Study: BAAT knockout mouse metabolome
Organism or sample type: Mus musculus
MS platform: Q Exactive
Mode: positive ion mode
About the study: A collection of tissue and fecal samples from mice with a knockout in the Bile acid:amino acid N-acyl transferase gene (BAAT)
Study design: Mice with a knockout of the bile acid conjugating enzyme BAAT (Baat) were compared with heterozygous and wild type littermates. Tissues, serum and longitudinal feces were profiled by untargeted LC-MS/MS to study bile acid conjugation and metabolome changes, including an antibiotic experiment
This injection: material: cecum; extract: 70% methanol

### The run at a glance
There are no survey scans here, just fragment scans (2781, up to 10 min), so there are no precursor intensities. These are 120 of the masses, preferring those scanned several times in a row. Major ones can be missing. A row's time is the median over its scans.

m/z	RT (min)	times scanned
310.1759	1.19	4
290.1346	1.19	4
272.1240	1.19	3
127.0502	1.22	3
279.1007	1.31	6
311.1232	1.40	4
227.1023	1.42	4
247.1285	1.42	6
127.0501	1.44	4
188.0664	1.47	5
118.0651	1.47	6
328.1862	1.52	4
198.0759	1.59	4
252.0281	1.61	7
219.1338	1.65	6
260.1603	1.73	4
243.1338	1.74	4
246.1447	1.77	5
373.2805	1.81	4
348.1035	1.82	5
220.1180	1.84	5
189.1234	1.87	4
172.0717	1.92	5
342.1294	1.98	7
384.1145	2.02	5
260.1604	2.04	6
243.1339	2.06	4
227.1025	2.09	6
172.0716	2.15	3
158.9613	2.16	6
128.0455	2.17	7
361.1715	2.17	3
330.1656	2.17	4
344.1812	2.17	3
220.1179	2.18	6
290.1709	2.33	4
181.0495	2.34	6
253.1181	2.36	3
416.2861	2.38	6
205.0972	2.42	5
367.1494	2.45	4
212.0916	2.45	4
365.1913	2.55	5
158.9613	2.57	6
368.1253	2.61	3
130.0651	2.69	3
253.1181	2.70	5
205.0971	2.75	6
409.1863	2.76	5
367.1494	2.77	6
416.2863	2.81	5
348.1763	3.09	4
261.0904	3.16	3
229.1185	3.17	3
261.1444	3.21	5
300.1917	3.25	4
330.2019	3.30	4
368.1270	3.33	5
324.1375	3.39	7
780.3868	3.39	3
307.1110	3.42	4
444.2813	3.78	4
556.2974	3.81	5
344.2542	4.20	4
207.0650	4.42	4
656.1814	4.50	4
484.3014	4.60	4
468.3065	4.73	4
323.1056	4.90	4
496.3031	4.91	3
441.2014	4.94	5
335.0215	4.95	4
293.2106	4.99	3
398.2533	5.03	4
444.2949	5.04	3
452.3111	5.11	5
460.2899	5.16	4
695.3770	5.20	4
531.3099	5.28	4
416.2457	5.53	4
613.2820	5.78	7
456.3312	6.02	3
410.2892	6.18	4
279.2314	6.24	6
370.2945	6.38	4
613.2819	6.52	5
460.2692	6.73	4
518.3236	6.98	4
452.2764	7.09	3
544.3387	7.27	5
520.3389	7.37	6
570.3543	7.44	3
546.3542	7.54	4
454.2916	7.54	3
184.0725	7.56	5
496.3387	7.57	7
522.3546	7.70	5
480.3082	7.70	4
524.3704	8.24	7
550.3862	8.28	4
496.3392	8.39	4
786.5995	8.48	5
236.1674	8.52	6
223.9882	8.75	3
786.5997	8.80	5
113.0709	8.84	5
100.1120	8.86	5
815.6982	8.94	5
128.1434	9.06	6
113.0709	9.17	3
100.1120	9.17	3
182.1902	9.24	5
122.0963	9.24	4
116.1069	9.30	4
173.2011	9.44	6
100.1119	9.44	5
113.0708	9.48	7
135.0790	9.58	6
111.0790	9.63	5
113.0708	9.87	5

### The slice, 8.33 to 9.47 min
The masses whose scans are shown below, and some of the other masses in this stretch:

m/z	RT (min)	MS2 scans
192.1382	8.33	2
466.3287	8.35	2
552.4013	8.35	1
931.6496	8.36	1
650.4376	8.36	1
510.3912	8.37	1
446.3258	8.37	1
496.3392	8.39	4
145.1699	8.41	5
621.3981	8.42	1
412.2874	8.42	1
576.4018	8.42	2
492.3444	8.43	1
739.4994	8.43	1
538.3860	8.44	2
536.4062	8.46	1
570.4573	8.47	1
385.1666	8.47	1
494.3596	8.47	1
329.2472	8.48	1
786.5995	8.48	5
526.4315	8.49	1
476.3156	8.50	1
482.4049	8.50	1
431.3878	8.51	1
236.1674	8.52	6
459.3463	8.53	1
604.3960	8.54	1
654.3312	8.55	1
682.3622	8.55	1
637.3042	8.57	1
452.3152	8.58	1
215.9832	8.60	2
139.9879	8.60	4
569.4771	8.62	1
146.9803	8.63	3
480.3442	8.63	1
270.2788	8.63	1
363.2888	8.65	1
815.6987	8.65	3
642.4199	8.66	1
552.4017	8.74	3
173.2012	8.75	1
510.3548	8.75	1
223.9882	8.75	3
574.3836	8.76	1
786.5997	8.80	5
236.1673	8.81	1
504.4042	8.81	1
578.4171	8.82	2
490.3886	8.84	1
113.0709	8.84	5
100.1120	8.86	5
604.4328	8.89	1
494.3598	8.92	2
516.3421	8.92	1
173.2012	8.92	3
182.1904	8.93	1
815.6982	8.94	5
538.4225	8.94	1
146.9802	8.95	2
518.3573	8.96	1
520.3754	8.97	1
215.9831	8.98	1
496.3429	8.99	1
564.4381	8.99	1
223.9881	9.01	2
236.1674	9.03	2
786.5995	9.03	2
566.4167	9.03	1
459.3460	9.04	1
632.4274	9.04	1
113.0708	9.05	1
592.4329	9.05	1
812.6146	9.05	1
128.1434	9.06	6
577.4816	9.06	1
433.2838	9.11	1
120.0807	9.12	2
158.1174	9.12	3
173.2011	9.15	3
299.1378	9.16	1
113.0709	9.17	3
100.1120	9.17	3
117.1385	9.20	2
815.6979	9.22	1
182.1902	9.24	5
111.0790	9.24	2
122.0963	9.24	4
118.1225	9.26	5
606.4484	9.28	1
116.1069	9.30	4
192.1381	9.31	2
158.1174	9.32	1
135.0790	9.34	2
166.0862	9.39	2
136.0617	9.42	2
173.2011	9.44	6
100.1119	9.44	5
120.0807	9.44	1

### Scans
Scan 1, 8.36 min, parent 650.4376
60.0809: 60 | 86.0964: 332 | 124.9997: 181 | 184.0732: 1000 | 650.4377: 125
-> Likely the lipid PC 25:1;O (C33H65NO9P, [M]+). Estimated probability 0.70.
Peak formulas, by exact mass: 650.4377 = C33H65NO9P+ (precursor) | 184.0732 = C5H15NO4P+ | 124.9997 = C2H6O4P+ | 86.0964 = C5H12N+ | 60.0809 = C3H10N+

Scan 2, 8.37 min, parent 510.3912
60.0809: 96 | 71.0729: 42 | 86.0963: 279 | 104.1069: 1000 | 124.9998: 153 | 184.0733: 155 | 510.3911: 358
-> Likely formula C26H56NO6P ([M+H]+, ion C26H57NO6P+). Estimated probability 0.91. Class: Glycerophospholipids.
Peak formulas, by exact mass: 510.3911 = C26H57NO6P+ (precursor) | 184.0733 = C5H15NO4P+ | 124.9998 = C2H6O4P+ | 104.1069 = C5H14NO+ | 86.0963 = C5H12N+ | 60.0809 = C3H10N+

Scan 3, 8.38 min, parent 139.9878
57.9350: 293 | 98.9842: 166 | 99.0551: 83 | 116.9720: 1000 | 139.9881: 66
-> Likely inorganic or metal-containing ion. Estimated probability 0.80.

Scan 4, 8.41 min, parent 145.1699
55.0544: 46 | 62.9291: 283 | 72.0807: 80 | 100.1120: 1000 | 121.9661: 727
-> Likely formula C8H20N2 ([M+H]+, ion C8H21N2+). Much of the strong signal is not assigned to this ion.

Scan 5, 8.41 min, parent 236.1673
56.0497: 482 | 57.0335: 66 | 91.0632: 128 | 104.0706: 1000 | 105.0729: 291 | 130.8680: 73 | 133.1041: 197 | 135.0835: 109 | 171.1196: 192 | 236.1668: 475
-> Formula candidates: C11H26NO2S+ 0.80. Top candidate: [M+H]+ of C11H25NO2S. If C11H26NO2S+: fragment formulas: 171.1196 C10H19S+, 135.0835 C6H15OS+, 133.1041 C7H17S+, 104.0706 C4H10NO2+, 57.0335 C3H5O+, 56.0497 C3H6N+.

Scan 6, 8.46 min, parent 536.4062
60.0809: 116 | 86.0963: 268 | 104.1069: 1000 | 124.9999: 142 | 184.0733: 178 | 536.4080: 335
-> Likely the lipid LPC O-20:1 (C28H58NO6P, [M+H]+). Estimated probability 0.86.
Peak formulas, by exact mass: 536.4080 = C28H59NO6P+ (precursor) | 184.0733 = C5H15NO4P+ | 124.9999 = C2H6O4P+ | 104.1069 = C5H14NO+ | 86.0963 = C5H12N+ | 60.0809 = C3H10N+

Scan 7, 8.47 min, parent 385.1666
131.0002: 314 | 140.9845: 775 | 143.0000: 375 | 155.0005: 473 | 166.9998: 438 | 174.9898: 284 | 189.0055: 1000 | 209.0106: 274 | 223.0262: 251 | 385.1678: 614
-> Probably not a sample metabolite as such: nickel adduct ion, NiC14H35N2O4S+. Estimated probability 0.56.

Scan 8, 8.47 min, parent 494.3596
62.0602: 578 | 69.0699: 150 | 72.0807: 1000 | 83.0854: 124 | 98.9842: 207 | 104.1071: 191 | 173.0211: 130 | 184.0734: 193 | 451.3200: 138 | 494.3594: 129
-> Tentatively the lipid LPE O-20:1 (C25H52NO6P, [M+H]+). Estimated probability 0.74.
Peak formulas, by exact mass: 494.3594 = C25H53NO6P+ (precursor) | 184.0734 = C5H15NO4P+ | 173.0211 = C3H10O6P+ | 104.1071 = C5H14NO+ | 98.9842 = H4O4P+ | 83.0854 = C6H11+ | 72.0807 = C4H10N+ | 69.0699 = C5H9+ | 62.0602 = C2H8NO+

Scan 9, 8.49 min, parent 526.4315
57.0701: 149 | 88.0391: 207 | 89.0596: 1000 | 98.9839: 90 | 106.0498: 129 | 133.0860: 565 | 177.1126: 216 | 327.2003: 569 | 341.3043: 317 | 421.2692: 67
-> Best ion formula, uncertain: C27H60NO8+. Estimated probability 0.80.
Peak formulas, by exact mass: 327.2003 = C14H31O8+ | 57.0701 = C4H9+

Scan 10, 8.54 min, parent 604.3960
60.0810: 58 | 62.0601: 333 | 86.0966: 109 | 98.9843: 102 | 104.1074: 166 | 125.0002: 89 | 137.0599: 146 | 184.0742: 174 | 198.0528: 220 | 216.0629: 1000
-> Low-mass fragments fit 137.0599 C8H9O2+, 104.1074 C5H14NO+, 86.0966 C5H12N+, 62.0601 C2H8NO+, 60.0810 C3H10N+.

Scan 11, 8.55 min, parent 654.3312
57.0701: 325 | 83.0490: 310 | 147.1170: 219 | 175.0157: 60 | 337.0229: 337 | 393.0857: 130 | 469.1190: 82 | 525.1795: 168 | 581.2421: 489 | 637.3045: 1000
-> Tentatively CC(C)(C)c1ccc(OP2(=O)OCC3(CO2)COP(=O)(Oc2ccc(C(C)(C)C)cc2C(C)(C)C)OC3)c(C(C)(C)C)c1 (C33H50O8P2, [M+NH4]+). Estimated probability 0.51.
Possible structures for C33H50O8P2 [M+NH4]+ (probability): CC(C)(C)c1ccc(OP2(=O)OCC3(CO2)COP(=O)(Oc2ccc(C(C)(C)C)cc2C(C)(C)C)OC3)c(C(C)(C)C)c1, p=0.51 | none of these, p=0.49
Peak formulas, by exact mass: 637.3045 = C33H51O8P2+ (NH3 lost) | 581.2421 = C29H43O8P2+ (C4H11N lost) | 525.1795 = C25H35O8P2+ | 469.1190 = C21H27O8P2+ | 393.0857 = C15H23O8P2+ | 337.0229 = C11H15O8P2+ | 175.0157 = C6H8O4P+ | 147.1170 = C11H15+ | 83.0490 = C5H7O+ | 57.0701 = C4H9+

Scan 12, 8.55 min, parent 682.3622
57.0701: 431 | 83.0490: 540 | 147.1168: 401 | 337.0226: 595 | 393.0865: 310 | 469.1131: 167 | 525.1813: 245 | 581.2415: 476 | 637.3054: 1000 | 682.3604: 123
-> Precursor loses C2H7N to 637.3054. Low-mass fragments fit 147.1168 C11H15+, 83.0490 C5H7O+, 57.0701 C4H9+.

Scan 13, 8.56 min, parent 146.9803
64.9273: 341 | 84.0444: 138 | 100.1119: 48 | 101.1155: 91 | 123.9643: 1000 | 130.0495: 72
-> Likely inorganic or metal-containing ion. Estimated probability 0.80.

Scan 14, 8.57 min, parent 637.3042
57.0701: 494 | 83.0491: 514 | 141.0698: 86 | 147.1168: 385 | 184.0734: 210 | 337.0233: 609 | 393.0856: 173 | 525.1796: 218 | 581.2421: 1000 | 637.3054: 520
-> Elutes with scan 11, and the two masses fit one molecule, C33H50O8P2, as [M+NH4]+ there and [M+H]+ here. That would make the ion C33H51O8P2+.
Possible structures for C33H50O8P2 [M+H]+ (probability): CC(C)(C)c1ccc(OP2(=O)OCC3(CO2)COP(=O)(Oc2ccc(C(C)(C)C)cc2C(C)(C)C)OC3)c(C(C)(C)C)c1, p=0.49 | none of these, p=0.51
Peak formulas, by exact mass: 637.3054 = C33H51O8P2+ (precursor) | 581.2421 = C29H43O8P2+ (C4H8 lost) | 525.1796 = C25H35O8P2+ | 393.0856 = C15H23O8P2+ | 337.0233 = C11H15O8P2+ | 147.1168 = C11H15+ | 141.0698 = C11H9+ | 83.0491 = C5H7O+ | 57.0701 = C4H9+

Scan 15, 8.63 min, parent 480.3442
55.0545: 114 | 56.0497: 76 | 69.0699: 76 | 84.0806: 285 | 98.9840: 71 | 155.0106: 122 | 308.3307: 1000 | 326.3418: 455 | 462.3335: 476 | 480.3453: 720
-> Likely the lipid LPE O-19:1 (C24H50NO6P, [M+H]+). Estimated probability 0.83.
Peak formulas, by exact mass: 480.3453 = C24H51NO6P+ (precursor) | 462.3335 = C24H49NO5P+ (H2O lost) | 326.3418 = C21H44NO+ | 308.3307 = C21H42N+ | 155.0106 = C3H8O5P+ | 98.9840 = H4O4P+ | 84.0806 = C5H10N+ | 69.0699 = C5H9+ | 56.0497 = C3H6N+ | 55.0545 = C4H7+

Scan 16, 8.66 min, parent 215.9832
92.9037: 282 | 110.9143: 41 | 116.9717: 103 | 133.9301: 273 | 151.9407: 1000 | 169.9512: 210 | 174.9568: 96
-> Likely inorganic or metal-containing ion. Estimated probability 0.80.

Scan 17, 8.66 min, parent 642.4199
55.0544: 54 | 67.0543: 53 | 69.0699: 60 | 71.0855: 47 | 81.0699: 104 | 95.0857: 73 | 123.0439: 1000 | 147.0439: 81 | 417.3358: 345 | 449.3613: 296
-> Low-mass fragments fit 123.0439 C7H7O2+, 95.0857 C7H11+, 81.0699 C6H9+, 69.0699 C5H9+, 67.0543 C5H7+, 55.0544 C4H7+.

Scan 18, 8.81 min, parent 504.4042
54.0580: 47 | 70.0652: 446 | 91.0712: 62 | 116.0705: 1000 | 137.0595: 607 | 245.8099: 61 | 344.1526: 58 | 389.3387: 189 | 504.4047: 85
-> Formula candidates: C31H54NO4+ 0.54. Top candidate: [M+H]+ of C31H53NO4. If C31H54NO4+: fragments: 137.0595 C8H9O2+, 116.0705 C5H10NO2+, 70.0652 C4H8N+.

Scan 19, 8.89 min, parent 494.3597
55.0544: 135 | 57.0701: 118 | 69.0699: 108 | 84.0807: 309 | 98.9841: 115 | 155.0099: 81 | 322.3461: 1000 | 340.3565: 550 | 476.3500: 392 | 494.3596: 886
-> Likely the lipid LPE O-20:1 (C25H52NO6P, [M+H]+). Estimated probability 0.86.
Peak formulas, by exact mass: 494.3596 = C25H53NO6P+ (precursor) | 476.3500 = C25H51NO5P+ (H2O lost) | 340.3565 = C22H46NO+ | 322.3461 = C22H44N+ | 155.0099 = C3H8O5P+ | 98.9841 = H4O4P+ | 84.0807 = C5H10N+ | 69.0699 = C5H9+ | 57.0701 = C4H9+ | 55.0544 = C4H7+

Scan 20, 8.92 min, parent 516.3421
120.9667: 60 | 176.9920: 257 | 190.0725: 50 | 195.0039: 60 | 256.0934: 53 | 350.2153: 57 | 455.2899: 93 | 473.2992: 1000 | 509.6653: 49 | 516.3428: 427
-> Appears at about the same time as scan 19, and together they fit one molecule, C25H52NO6P, as [M+H]+ there and [M+Na]+ here. Likely the lipid LPE O-20:1 (C25H52NO6P, [M+Na]+). Estimated probability 0.72.
Peak formulas, by exact mass: 516.3428 = C25H52NNaO6P+ (precursor) | 473.2992 = C23H47NaO6P+ (C2H5N lost) | 455.2899 = C23H45NaO5P+ (C2H7NO lost) | 176.9920 = C3H7NaO5P+

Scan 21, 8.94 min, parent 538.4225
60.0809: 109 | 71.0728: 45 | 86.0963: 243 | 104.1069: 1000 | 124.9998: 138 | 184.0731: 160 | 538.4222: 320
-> Likely formula C28H60NO6P ([M+H]+, ion C28H61NO6P+). Estimated probability 0.88. Class: Glycerophospholipids.
Peak formulas, by exact mass: 538.4222 = C28H61NO6P+ (precursor) | 184.0731 = C5H15NO4P+ | 124.9998 = C2H6O4P+ | 104.1069 = C5H14NO+ | 86.0963 = C5H12N+ | 60.0809 = C3H10N+

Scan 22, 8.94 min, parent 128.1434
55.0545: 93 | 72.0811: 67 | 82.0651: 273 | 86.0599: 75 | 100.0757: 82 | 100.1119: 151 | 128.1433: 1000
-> Likely formula C8H17N ([M+H]+, ion C8H18N+).

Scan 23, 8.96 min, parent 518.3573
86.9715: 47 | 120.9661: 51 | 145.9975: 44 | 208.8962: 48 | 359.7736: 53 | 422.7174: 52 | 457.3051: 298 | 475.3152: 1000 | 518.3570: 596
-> Likely the lipid LPE O-20:0 (C25H54NO6P, [M+Na]+). Estimated probability 0.76.
Peak formulas, by exact mass: 518.3570 = C25H54NNaO6P+ (precursor) | 475.3152 = C23H49NaO6P+ (C2H5N lost) | 457.3051 = C23H47NaO5P+ (C2H7NO lost) | 145.9975 = C2H6NNaO3P+

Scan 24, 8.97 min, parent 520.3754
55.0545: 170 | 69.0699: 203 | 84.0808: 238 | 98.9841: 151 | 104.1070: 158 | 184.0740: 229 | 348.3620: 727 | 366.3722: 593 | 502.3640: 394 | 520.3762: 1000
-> Likely formula C27H54NO6P ([M+H]+, ion C27H55NO6P+). Estimated probability 0.81. Class: Glycerophospholipids.
Peak formulas, by exact mass: 520.3762 = C27H55NO6P+ (precursor) | 502.3640 = C27H53NO5P+ (H2O lost) | 366.3722 = C24H48NO+ | 348.3620 = C24H46N+ | 184.0740 = C5H15NO4P+ | 104.1070 = C5H14NO+ | 98.9841 = H4O4P+ | 84.0808 = C5H10N+ | 69.0699 = C5H9+ | 55.0545 = C4H7+

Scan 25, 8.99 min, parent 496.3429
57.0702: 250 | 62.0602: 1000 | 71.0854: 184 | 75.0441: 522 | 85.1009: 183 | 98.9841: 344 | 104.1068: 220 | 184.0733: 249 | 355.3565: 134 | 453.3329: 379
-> Low-mass fragments fit 104.1068 C5H14NO+, 85.1009 C6H13+, 75.0441 C3H7O2+, 71.0854 C5H11+, 62.0602 C2H8NO+, 57.0702 C4H9+.

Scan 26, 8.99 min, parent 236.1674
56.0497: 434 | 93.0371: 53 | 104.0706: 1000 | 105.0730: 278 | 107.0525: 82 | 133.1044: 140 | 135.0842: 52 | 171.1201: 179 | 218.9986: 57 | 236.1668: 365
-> Formula candidates: C11H26NO2S+ 0.82. Top candidate: [M+H]+ of C11H25NO2S. If C11H26NO2S+: assigned product ions: 171.1201 C10H19S+, 135.0842 C6H15OS+, 133.1044 C7H17S+, 107.0525 C4H11OS+, 104.0706 C4H10NO2+, 93.0371 C3H9OS+, 56.0497 C3H6N+.

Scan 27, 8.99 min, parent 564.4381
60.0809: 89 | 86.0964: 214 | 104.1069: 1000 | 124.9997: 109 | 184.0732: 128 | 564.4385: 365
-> Likely formula C30H62NO6P ([M+H]+, ion C30H63NO6P+). Estimated probability 0.94.
Peak formulas, by exact mass: 564.4385 = C30H63NO6P+ (precursor) | 184.0732 = C5H15NO4P+ | 124.9997 = C2H6O4P+ | 104.1069 = C5H14NO+ | 86.0964 = C5H12N+ | 60.0809 = C3H10N+

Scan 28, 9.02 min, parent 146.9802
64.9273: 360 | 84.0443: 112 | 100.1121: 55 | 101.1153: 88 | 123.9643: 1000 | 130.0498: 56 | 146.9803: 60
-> Likely inorganic or metal-containing ion. Estimated probability 0.80.

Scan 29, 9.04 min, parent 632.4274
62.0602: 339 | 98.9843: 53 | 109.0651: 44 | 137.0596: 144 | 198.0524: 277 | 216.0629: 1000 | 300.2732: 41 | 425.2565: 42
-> Best ion formula, uncertain: C31H64NNaO8P+. Another ion of the same compound would help confirm this. Estimated probability 0.53.
Peak formulas, by exact mass: 137.0596 = C8H9O2+ | 109.0651 = C7H9O+ | 62.0602 = C2H8NO+

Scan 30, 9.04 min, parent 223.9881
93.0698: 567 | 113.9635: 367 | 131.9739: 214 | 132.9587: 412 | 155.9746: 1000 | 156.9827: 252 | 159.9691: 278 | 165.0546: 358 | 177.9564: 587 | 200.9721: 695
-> Likely inorganic or metal-containing ion. Estimated probability 0.80.

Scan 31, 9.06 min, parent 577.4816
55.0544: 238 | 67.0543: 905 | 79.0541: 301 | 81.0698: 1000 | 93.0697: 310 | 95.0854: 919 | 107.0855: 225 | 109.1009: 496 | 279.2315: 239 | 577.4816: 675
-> The ion is C36H65O5+. This scan alone may not settle the call. Estimated probability 0.90.
Peak formulas, by exact mass: 577.4816 = C36H65O5+ (precursor) | 279.2315 = C18H31O2+ | 109.1009 = C8H13+ | 107.0855 = C8H11+ | 95.0854 = C7H11+ | 93.0697 = C7H9+ | 81.0698 = C6H9+ | 79.0541 = C6H7+ | 67.0543 = C5H7+ | 55.0544 = C4H7+

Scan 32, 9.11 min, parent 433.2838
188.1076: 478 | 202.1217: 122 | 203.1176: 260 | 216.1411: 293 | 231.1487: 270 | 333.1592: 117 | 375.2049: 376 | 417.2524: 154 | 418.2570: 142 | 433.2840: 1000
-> [M+H]+ of C28H36N2O2, probably CCOc1ccc2c(c1)C(C)=CC(C)(C)N2c1cc(OCC)cc2c1NC(C)(C)C=C2C. Estimated probability 0.78. Class: Quinolines and derivatives.
Possible structures for C28H36N2O2 [M+H]+ (probability): CCOc1ccc2c(c1)C(C)=CC(C)(C)N2c1cc(OCC)cc2c1NC(C)(C)C=C2C, p=0.78 | none of these, p=0.22
Peak formulas, by exact mass: 433.2840 = C28H37N2O2+ (precursor) | 417.2524 = C27H33N2O2+ (CH4 lost) | 375.2049 = C24H27N2O2+ (C4H10 lost) | 333.1592 = C21H21N2O2+ | 231.1487 = C14H19N2O+ | 203.1176 = C12H15N2O+ | 202.1217 = C13H16NO+ | 188.1076 = C12H14NO+

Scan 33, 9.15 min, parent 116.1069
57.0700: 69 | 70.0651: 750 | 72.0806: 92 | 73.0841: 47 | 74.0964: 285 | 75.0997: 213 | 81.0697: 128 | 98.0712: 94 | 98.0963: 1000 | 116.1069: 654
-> The ion is C6H14NO+. Estimated probability 1.00.
Peak formulas, by exact mass: 116.1069 = C6H14NO+ (precursor) | 98.0963 = C6H12N+ (H2O lost) | 81.0697 = C6H9+ (H2O + NH3 lost) | 74.0964 = C4H12N+ (C2H2O lost) | 72.0806 = C4H10N+ (C2H4O lost) | 70.0651 = C4H8N+ (C2H6O lost) | 57.0700 = C4H9+ (C2H5NO lost)

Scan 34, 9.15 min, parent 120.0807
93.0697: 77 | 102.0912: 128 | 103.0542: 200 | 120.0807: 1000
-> The ion is C8H10N+. Estimated probability 0.99.
Peak formulas, by exact mass: 120.0807 = C8H10N+ (precursor) | 103.0542 = C8H7+ (NH3 lost) | 93.0697 = C7H9+ (HCN lost)

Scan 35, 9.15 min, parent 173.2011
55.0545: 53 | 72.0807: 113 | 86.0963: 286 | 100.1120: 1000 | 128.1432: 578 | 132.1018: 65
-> Likely formula C10H24N2 ([M+H]+, ion C10H25N2+). Estimated probability 0.97. Class: Organonitrogen compounds.
Possible structures for C10H24N2 [M+H]+ (probability): 1-N,1-N,3-N-triethylbutane-1,3-diamine, CCNC(C)CCN(CC)CC, p=0.13 | none of these, p=0.87
Peak formulas, by exact mass: 128.1432 = C8H18N+ (C2H7N lost) | 100.1120 = C6H14N+ (C4H11N lost) | 86.0963 = C5H12N+ (C5H13N lost) | 72.0807 = C4H10N+ | 55.0545 = C4H7+

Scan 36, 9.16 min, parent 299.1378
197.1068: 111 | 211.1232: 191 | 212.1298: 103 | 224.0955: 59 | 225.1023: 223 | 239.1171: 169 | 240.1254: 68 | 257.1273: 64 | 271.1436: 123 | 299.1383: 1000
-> Likely formula C17H18N2O3 ([M+H]+, ion C17H19N2O3+). Estimated probability 0.73.
Peak formulas, by exact mass: 299.1383 = C17H19N2O3+ (precursor) | 271.1436 = C16H19N2O2+ (CO lost) | 257.1273 = C15H17N2O2+ (C2H2O lost) | 240.1254 = C15H16N2O+• | 239.1171 = C15H15N2O+ (C2H4O2 lost) | 225.1023 = C14H13N2O+ (C3H6O2 lost) | 212.1298 = C14H16N2+• | 211.1232 = C14H15N2+ (C3H4O3 lost) | 197.1068 = C13H13N2+

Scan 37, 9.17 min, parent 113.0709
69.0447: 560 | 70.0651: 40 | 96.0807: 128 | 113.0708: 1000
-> [M+H]+ of C5H8N2O, probably OCCn1ccnc1. Estimated probability 0.75.
Possible structures for C5H8N2O [M+H]+ (probability): OCCn1ccnc1, p=0.75 | none of these, p=0.25
Peak formulas, by exact mass: 113.0708 = C5H9N2O+ (precursor) | 70.0651 = C4H8N+ (HNCO lost) | 69.0447 = C3H5N2+ (C2H4O lost)

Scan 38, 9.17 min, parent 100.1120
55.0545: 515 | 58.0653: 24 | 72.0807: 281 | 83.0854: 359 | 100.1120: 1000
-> The ion is C6H14N+. May be an in-source fragment. Estimated probability 1.00.
Peak formulas, by exact mass: 100.1120 = C6H14N+ (precursor) | 83.0854 = C6H11+ (NH3 lost) | 72.0807 = C4H10N+ (C2H4 lost) | 58.0653 = C3H8N+ (C3H6 lost) | 55.0545 = C4H7+ (C2H7N lost)

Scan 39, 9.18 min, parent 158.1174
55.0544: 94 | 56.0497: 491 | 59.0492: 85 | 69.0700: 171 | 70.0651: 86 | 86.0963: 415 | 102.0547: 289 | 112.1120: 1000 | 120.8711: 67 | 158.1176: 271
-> Likely formula C8H15NO2 ([M+H]+, ion C8H16NO2+). Estimated probability 0.85.
Possible structures for C8H15NO2 [M+H]+ (probability): 2-(ethenylamino)-4-methylpentanoic acid, C=CNC(CC(C)C)C(=O)O, p=0.13 | 2-methyl-4-(2-methylpropyl)-1,3-oxazolidin-5-one, CC(C)CC1NC(C)OC1=O, p=0.04 | none of these, p=0.83
Peak formulas, by exact mass: 158.1176 = C8H16NO2+ (precursor) | 112.1120 = C7H14N+ (CH2O2 lost) | 102.0547 = C4H8NO2+ (C4H8 lost) | 86.0963 = C5H12N+ (C3H4O2 lost) | 70.0651 = C4H8N+ (C4H8O2 lost) | 69.0700 = C5H9+ (C3H7NO2 lost) | 59.0492 = C3H7O+ (C5H9NO lost) | 56.0497 = C3H6N+ | 55.0544 = C4H7+

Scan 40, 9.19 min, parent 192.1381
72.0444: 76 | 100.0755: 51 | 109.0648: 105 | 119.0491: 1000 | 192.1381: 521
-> The ion is C12H18NO+. Estimated probability 1.00. Class: Benzene and substituted derivatives.
Peak formulas, by exact mass: 192.1381 = C12H18NO+ (precursor) | 119.0491 = C8H7O+ (C4H11N lost) | 109.0648 = C7H9O+ (C5H9N lost) | 100.0755 = C5H10NO+ (C7H8 lost) | 72.0444 = C3H6NO+

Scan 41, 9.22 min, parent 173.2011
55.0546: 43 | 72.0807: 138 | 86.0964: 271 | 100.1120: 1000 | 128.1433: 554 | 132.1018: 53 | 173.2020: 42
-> Likely formula C10H24N2 ([M+H]+, ion C10H25N2+). Estimated probability 0.97. Class: Organonitrogen compounds.
Possible structures for C10H24N2 [M+H]+ (probability): 1-N,1-N,3-N-triethylbutane-1,3-diamine, CCNC(C)CCN(CC)CC, p=0.14 | none of these, p=0.86
Peak formulas, by exact mass: 173.2020 = C10H25N2+ (precursor) | 128.1433 = C8H18N+ (C2H7N lost) | 100.1120 = C6H14N+ (C4H11N lost) | 86.0964 = C5H12N+ (C5H13N lost) | 72.0807 = C4H10N+ | 55.0546 = C4H7+

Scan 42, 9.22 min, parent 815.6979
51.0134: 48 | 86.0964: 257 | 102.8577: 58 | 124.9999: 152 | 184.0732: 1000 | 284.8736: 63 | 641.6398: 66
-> SM 42:1;O2, C47H95N2O6P, [M+H]+; sphingomyelin by its class-specific fragments.
Peak formulas, by exact mass: 184.0732 = C5H15NO4P+ | 124.9999 = C2H6O4P+ | 86.0964 = C5H12N+

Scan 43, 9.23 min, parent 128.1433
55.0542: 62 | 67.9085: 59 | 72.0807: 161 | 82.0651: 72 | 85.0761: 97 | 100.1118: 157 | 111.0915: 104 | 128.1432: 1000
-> The ion is C8H18N+. Estimated probability 0.99.
Peak formulas, by exact mass: 128.1432 = C8H18N+ (precursor) | 100.1118 = C6H14N+ (C2H4 lost) | 72.0807 = C4H10N+ (C4H8 lost) | 55.0542 = C4H7+ (C4H11N lost)

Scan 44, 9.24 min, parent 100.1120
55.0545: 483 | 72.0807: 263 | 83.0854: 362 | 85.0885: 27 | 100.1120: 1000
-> The ion is C6H14N+. May be an in-source fragment. Estimated probability 1.00.
Peak formulas, by exact mass: 100.1120 = C6H14N+ (precursor) | 83.0854 = C6H11+ (NH3 lost) | 72.0807 = C4H10N+ (C2H4 lost) | 55.0545 = C4H7+ (C2H7N lost)

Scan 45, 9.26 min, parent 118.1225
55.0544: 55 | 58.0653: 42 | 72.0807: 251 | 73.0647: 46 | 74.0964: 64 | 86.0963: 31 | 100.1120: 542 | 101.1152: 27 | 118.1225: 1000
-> N,N-Diethylethanolamine, CCN(CC)CCO; C6H15NO, [M+H]+. No standard was run. Estimated probability 0.96. Class: Organonitrogen compounds.
Possible structures for C6H15NO [M+H]+ (probability): N,N-Diethylethanolamine, CCN(CC)CCO, p=0.96 | none of these, p=0.04
Peak formulas, by exact mass: 118.1225 = C6H16NO+ (precursor) | 100.1120 = C6H14N+ (H2O lost) | 86.0963 = C5H12N+ (CH4O lost) | 74.0964 = C4H12N+ (C2H4O lost) | 73.0647 = C4H9O+ (C2H7N lost) | 72.0807 = C4H10N+ (C2H6O lost) | 58.0653 = C3H8N+ (C3H8O lost) | 55.0544 = C4H7+

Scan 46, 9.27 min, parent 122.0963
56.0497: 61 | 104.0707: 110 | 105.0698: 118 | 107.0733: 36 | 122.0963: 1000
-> Likely formula C8H11N ([M+H]+, ion C8H12N+). Estimated probability 0.98.
Possible structures for C8H11N [M+H]+ (probability): Phenethylamine, NCCc1ccccc1, p=0.38 | 3,5-Xylidine, Cc1cc(C)cc(N)c1, p=0.08 | 2,5-Xylidine, Cc1ccc(C)c(N)c1, p=0.08 | none of these, p=0.46
Peak formulas, by exact mass: 122.0963 = C8H12N+ (precursor) | 105.0698 = C8H9+ (NH3 lost) | 56.0497 = C3H6N+ (C5H6 lost)

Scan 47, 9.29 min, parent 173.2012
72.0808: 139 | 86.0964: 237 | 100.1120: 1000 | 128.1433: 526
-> Likely formula C10H24N2 ([M+H]+, ion C10H25N2+). Estimated probability 0.97. Class: Organonitrogen compounds.
Possible structures for C10H24N2 [M+H]+ (probability): 1-N,1-N,3-N-triethylbutane-1,3-diamine, CCNC(C)CCN(CC)CC, p=0.14 | none of these, p=0.86
Peak formulas, by exact mass: 128.1433 = C8H18N+ (C2H7N lost) | 100.1120 = C6H14N+ (C4H11N lost) | 86.0964 = C5H12N+ (C5H13N lost) | 72.0808 = C4H10N+

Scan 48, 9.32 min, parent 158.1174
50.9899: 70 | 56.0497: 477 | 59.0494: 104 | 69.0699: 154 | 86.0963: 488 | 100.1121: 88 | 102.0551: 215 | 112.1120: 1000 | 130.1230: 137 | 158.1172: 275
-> Likely formula C8H15NO2 ([M+H]+, ion C8H16NO2+). Estimated probability 0.85.
Possible structures for C8H15NO2 [M+H]+ (probability): 2-(ethenylamino)-4-methylpentanoic acid, C=CNC(CC(C)C)C(=O)O, p=0.13 | 2-methyl-4-(2-methylpropyl)-1,3-oxazolidin-5-one, CC(C)CC1NC(C)OC1=O, p=0.04 | none of these, p=0.83
Peak formulas, by exact mass: 158.1172 = C8H16NO2+ (precursor) | 130.1230 = C7H16NO+ (CO lost) | 112.1120 = C7H14N+ (CH2O2 lost) | 102.0551 = C4H8NO2+ (C4H8 lost) | 100.1121 = C6H14N+ (C2H2O2 lost) | 86.0963 = C5H12N+ (C3H4O2 lost) | 69.0699 = C5H9+ (C3H7NO2 lost) | 59.0494 = C3H7O+ (C5H9NO lost) | 56.0497 = C3H6N+

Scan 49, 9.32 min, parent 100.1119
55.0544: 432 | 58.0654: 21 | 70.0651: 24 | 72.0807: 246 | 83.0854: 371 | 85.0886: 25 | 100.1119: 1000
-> The ion is C6H14N+. Estimated probability 1.00.
Peak formulas, by exact mass: 100.1119 = C6H14N+ (precursor) | 83.0854 = C6H11+ (NH3 lost) | 72.0807 = C4H10N+ (C2H4 lost) | 70.0651 = C4H8N+ (C2H6 lost) | 58.0654 = C3H8N+ (C3H6 lost) | 55.0544 = C4H7+ (C2H7N lost)

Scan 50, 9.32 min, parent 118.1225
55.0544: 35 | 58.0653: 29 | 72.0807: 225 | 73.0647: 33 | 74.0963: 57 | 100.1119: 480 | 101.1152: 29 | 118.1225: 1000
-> N,N-Diethylethanolamine, CCN(CC)CCO; C6H15NO, [M+H]+. No standard was run. Estimated probability 0.96. Class: Organonitrogen compounds.
Possible structures for C6H15NO [M+H]+ (probability): N,N-Diethylethanolamine, CCN(CC)CCO, p=0.96 | none of these, p=0.04
Peak formulas, by exact mass: 118.1225 = C6H16NO+ (precursor) | 100.1119 = C6H14N+ (H2O lost) | 74.0963 = C4H12N+ (C2H4O lost) | 73.0647 = C4H9O+ (C2H7N lost) | 72.0807 = C4H10N+ (C2H6O lost) | 58.0653 = C3H8N+ (C3H8O lost) | 55.0544 = C4H7+

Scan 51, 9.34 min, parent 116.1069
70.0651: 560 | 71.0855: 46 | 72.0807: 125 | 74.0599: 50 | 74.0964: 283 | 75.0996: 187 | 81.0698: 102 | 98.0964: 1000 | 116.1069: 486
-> The ion is C6H14NO+. Estimated probability 1.00.
Peak formulas, by exact mass: 116.1069 = C6H14NO+ (precursor) | 98.0964 = C6H12N+ (H2O lost) | 81.0698 = C6H9+ (H2O + NH3 lost) | 74.0964 = C4H12N+ (C2H2O lost) | 74.0599 = C3H8NO+ (C3H6 lost) | 72.0807 = C4H10N+ (C2H4O lost) | 71.0855 = C5H11+ (CH3NO lost) | 70.0651 = C4H8N+ (C2H6O lost)

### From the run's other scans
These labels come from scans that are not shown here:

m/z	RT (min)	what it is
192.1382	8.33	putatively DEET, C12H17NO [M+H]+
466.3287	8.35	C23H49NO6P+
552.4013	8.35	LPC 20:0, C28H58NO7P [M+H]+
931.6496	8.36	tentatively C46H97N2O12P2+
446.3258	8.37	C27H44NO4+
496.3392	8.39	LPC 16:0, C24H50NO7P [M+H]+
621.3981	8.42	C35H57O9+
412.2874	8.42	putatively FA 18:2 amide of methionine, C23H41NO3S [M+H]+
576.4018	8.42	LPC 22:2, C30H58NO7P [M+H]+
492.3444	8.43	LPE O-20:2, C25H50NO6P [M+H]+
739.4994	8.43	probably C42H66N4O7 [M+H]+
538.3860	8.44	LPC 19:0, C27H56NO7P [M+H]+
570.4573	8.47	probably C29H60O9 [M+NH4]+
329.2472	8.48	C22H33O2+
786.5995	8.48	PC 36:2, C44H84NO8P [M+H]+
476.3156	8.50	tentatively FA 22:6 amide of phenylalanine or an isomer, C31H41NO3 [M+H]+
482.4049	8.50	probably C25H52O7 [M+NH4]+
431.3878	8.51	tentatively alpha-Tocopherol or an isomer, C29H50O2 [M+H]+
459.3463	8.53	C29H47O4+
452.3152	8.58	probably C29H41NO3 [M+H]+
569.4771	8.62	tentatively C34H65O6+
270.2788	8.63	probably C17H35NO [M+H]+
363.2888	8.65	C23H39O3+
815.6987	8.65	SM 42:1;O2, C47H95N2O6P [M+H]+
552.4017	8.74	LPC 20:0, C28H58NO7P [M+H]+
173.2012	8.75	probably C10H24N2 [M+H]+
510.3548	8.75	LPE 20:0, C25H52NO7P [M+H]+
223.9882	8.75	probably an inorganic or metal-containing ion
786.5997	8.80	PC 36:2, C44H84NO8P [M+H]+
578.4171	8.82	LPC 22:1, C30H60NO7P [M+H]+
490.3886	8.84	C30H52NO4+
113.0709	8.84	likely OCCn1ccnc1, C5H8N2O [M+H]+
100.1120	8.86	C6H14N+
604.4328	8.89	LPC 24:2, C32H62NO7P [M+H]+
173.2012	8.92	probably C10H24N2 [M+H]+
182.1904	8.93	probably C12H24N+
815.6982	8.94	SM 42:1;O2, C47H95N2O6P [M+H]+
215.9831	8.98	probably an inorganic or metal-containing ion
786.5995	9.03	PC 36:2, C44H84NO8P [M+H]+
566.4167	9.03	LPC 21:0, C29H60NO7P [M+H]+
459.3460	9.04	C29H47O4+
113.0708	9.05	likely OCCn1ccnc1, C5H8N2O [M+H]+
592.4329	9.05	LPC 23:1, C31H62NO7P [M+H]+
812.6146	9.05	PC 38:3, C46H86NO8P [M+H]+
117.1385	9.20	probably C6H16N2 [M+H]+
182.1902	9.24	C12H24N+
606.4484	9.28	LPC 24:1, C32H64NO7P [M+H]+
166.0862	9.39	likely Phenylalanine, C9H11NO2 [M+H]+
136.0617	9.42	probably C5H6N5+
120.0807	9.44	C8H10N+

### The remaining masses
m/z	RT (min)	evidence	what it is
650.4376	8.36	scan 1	likely PC 25:1;O, C33H65NO9P [M]+
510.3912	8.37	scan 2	probably C26H56NO6P [M+H]+
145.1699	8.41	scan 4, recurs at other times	probably C8H20N2 [M+H]+ (the spectrum may be mixed) (perhaps background, or a peak's tail)
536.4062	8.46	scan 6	likely LPC O-20:1, C28H58NO6P [M+H]+
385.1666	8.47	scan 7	probably a nickel adduct ion
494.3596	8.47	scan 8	tentatively LPE O-20:1, C25H52NO6P [M+H]+
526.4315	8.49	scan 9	tentatively C27H60NO8+
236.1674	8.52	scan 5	unassigned
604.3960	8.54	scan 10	unassigned
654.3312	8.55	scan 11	tentatively CC(C)(C)c1ccc(OP2(=O)OCC3(CO2)COP(=O)(Oc2ccc(C(C)(C)C)cc2C(C)(C)C)OC3)c(C(C)(C)C)c1, C33H50O8P2 [M+NH4]+, usually a lab contaminant
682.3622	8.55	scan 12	unassigned
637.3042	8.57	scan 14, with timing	probably [M+H]+ of the molecule that gives 654.3312 (C33H50O8P2), usually a lab contaminant
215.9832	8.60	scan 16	probably an inorganic or metal-containing ion
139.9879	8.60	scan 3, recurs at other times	probably an inorganic or metal-containing ion (perhaps background, or a peak's tail)
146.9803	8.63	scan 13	probably an inorganic or metal-containing ion
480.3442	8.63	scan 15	likely LPE O-19:1, C24H50NO6P [M+H]+
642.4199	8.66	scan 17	unassigned
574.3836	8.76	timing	probably [M+Na]+ of the molecule that gives 552.4017 (LPC 20:0)
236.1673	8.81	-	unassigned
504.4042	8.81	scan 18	unassigned
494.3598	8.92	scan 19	likely LPE O-20:1, C25H52NO6P [M+H]+
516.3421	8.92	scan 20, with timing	probably [M+Na]+ of the molecule that gives 494.3598 (likely LPE O-20:1)
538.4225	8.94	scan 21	probably C28H60NO6P [M+H]+
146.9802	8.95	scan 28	probably an inorganic or metal-containing ion
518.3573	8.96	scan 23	likely LPE O-20:0, C25H54NO6P [M+Na]+
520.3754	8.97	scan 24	probably C27H54NO6P [M+H]+
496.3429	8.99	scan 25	unassigned
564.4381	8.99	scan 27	probably C30H62NO6P [M+H]+
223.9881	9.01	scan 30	probably an inorganic or metal-containing ion
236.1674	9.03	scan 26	unassigned
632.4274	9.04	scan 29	tentatively C31H64NNaO8P+
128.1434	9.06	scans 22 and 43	probably C8H17N [M+H]+
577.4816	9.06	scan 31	probably C36H65O5+
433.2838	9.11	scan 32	likely CCOc1ccc2c(c1)C(C)=CC(C)(C)N2c1cc(OCC)cc2c1NC(C)(C)C=C2C, C28H36N2O2 [M+H]+, usually a lab contaminant
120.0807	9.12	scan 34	C8H10N+
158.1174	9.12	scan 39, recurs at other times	probably C8H15NO2 [M+H]+ (perhaps background, or a peak's tail)
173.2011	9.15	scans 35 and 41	probably C10H24N2 [M+H]+
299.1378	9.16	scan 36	probably C17H18N2O3 [M+H]+
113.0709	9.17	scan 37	likely OCCn1ccnc1, C5H8N2O [M+H]+
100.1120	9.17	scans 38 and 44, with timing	probably [M+H-NH3]+ of the molecule that gives 117.1385 (C6H16N2)
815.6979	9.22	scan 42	SM 42:1;O2, C47H95N2O6P [M+H]+
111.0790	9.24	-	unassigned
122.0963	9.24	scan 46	probably C8H11N [M+H]+
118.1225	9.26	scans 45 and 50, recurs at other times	N,N-Diethylethanolamine, C6H15NO [M+H]+, usually a lab contaminant (perhaps background, or a peak's tail)
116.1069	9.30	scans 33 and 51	C6H14NO+
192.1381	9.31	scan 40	C12H18NO+
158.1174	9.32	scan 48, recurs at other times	probably C8H15NO2 [M+H]+ (perhaps background, or a peak's tail)
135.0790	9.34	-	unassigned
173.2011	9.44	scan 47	probably C10H24N2 [M+H]+
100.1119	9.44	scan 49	C6H14N+

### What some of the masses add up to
- At 8.55 min, 2 masses probably come from one molecule, tentatively CC(C)(C)c1ccc(OP2(=O)OCC3(CO2)COP(=O)(Oc2ccc(C(C)(C)C)cc2C(C)(C)C)OC3)c(C(C)(C)C)c1 (C33H50O8P2), usually a lab contaminant: 654.3312 [M+NH4]+ and 637.3042 [M+H]+.
- At 8.74 min, 2 masses probably come from one molecule, LPC 20:0 (C28H58NO7P): 552.4017 [M+H]+ and 574.3836 [M+Na]+.
- At 8.92 min, 2 masses probably come from one molecule, likely LPE O-20:1 (C25H52NO6P): 494.3598 [M+H]+ and 516.3421 [M+Na]+.
- At 9.20 min, 2 masses probably come from one molecule, C6H16N2: 117.1385 [M+H]+ and 100.1120 [M+H-NH3]+.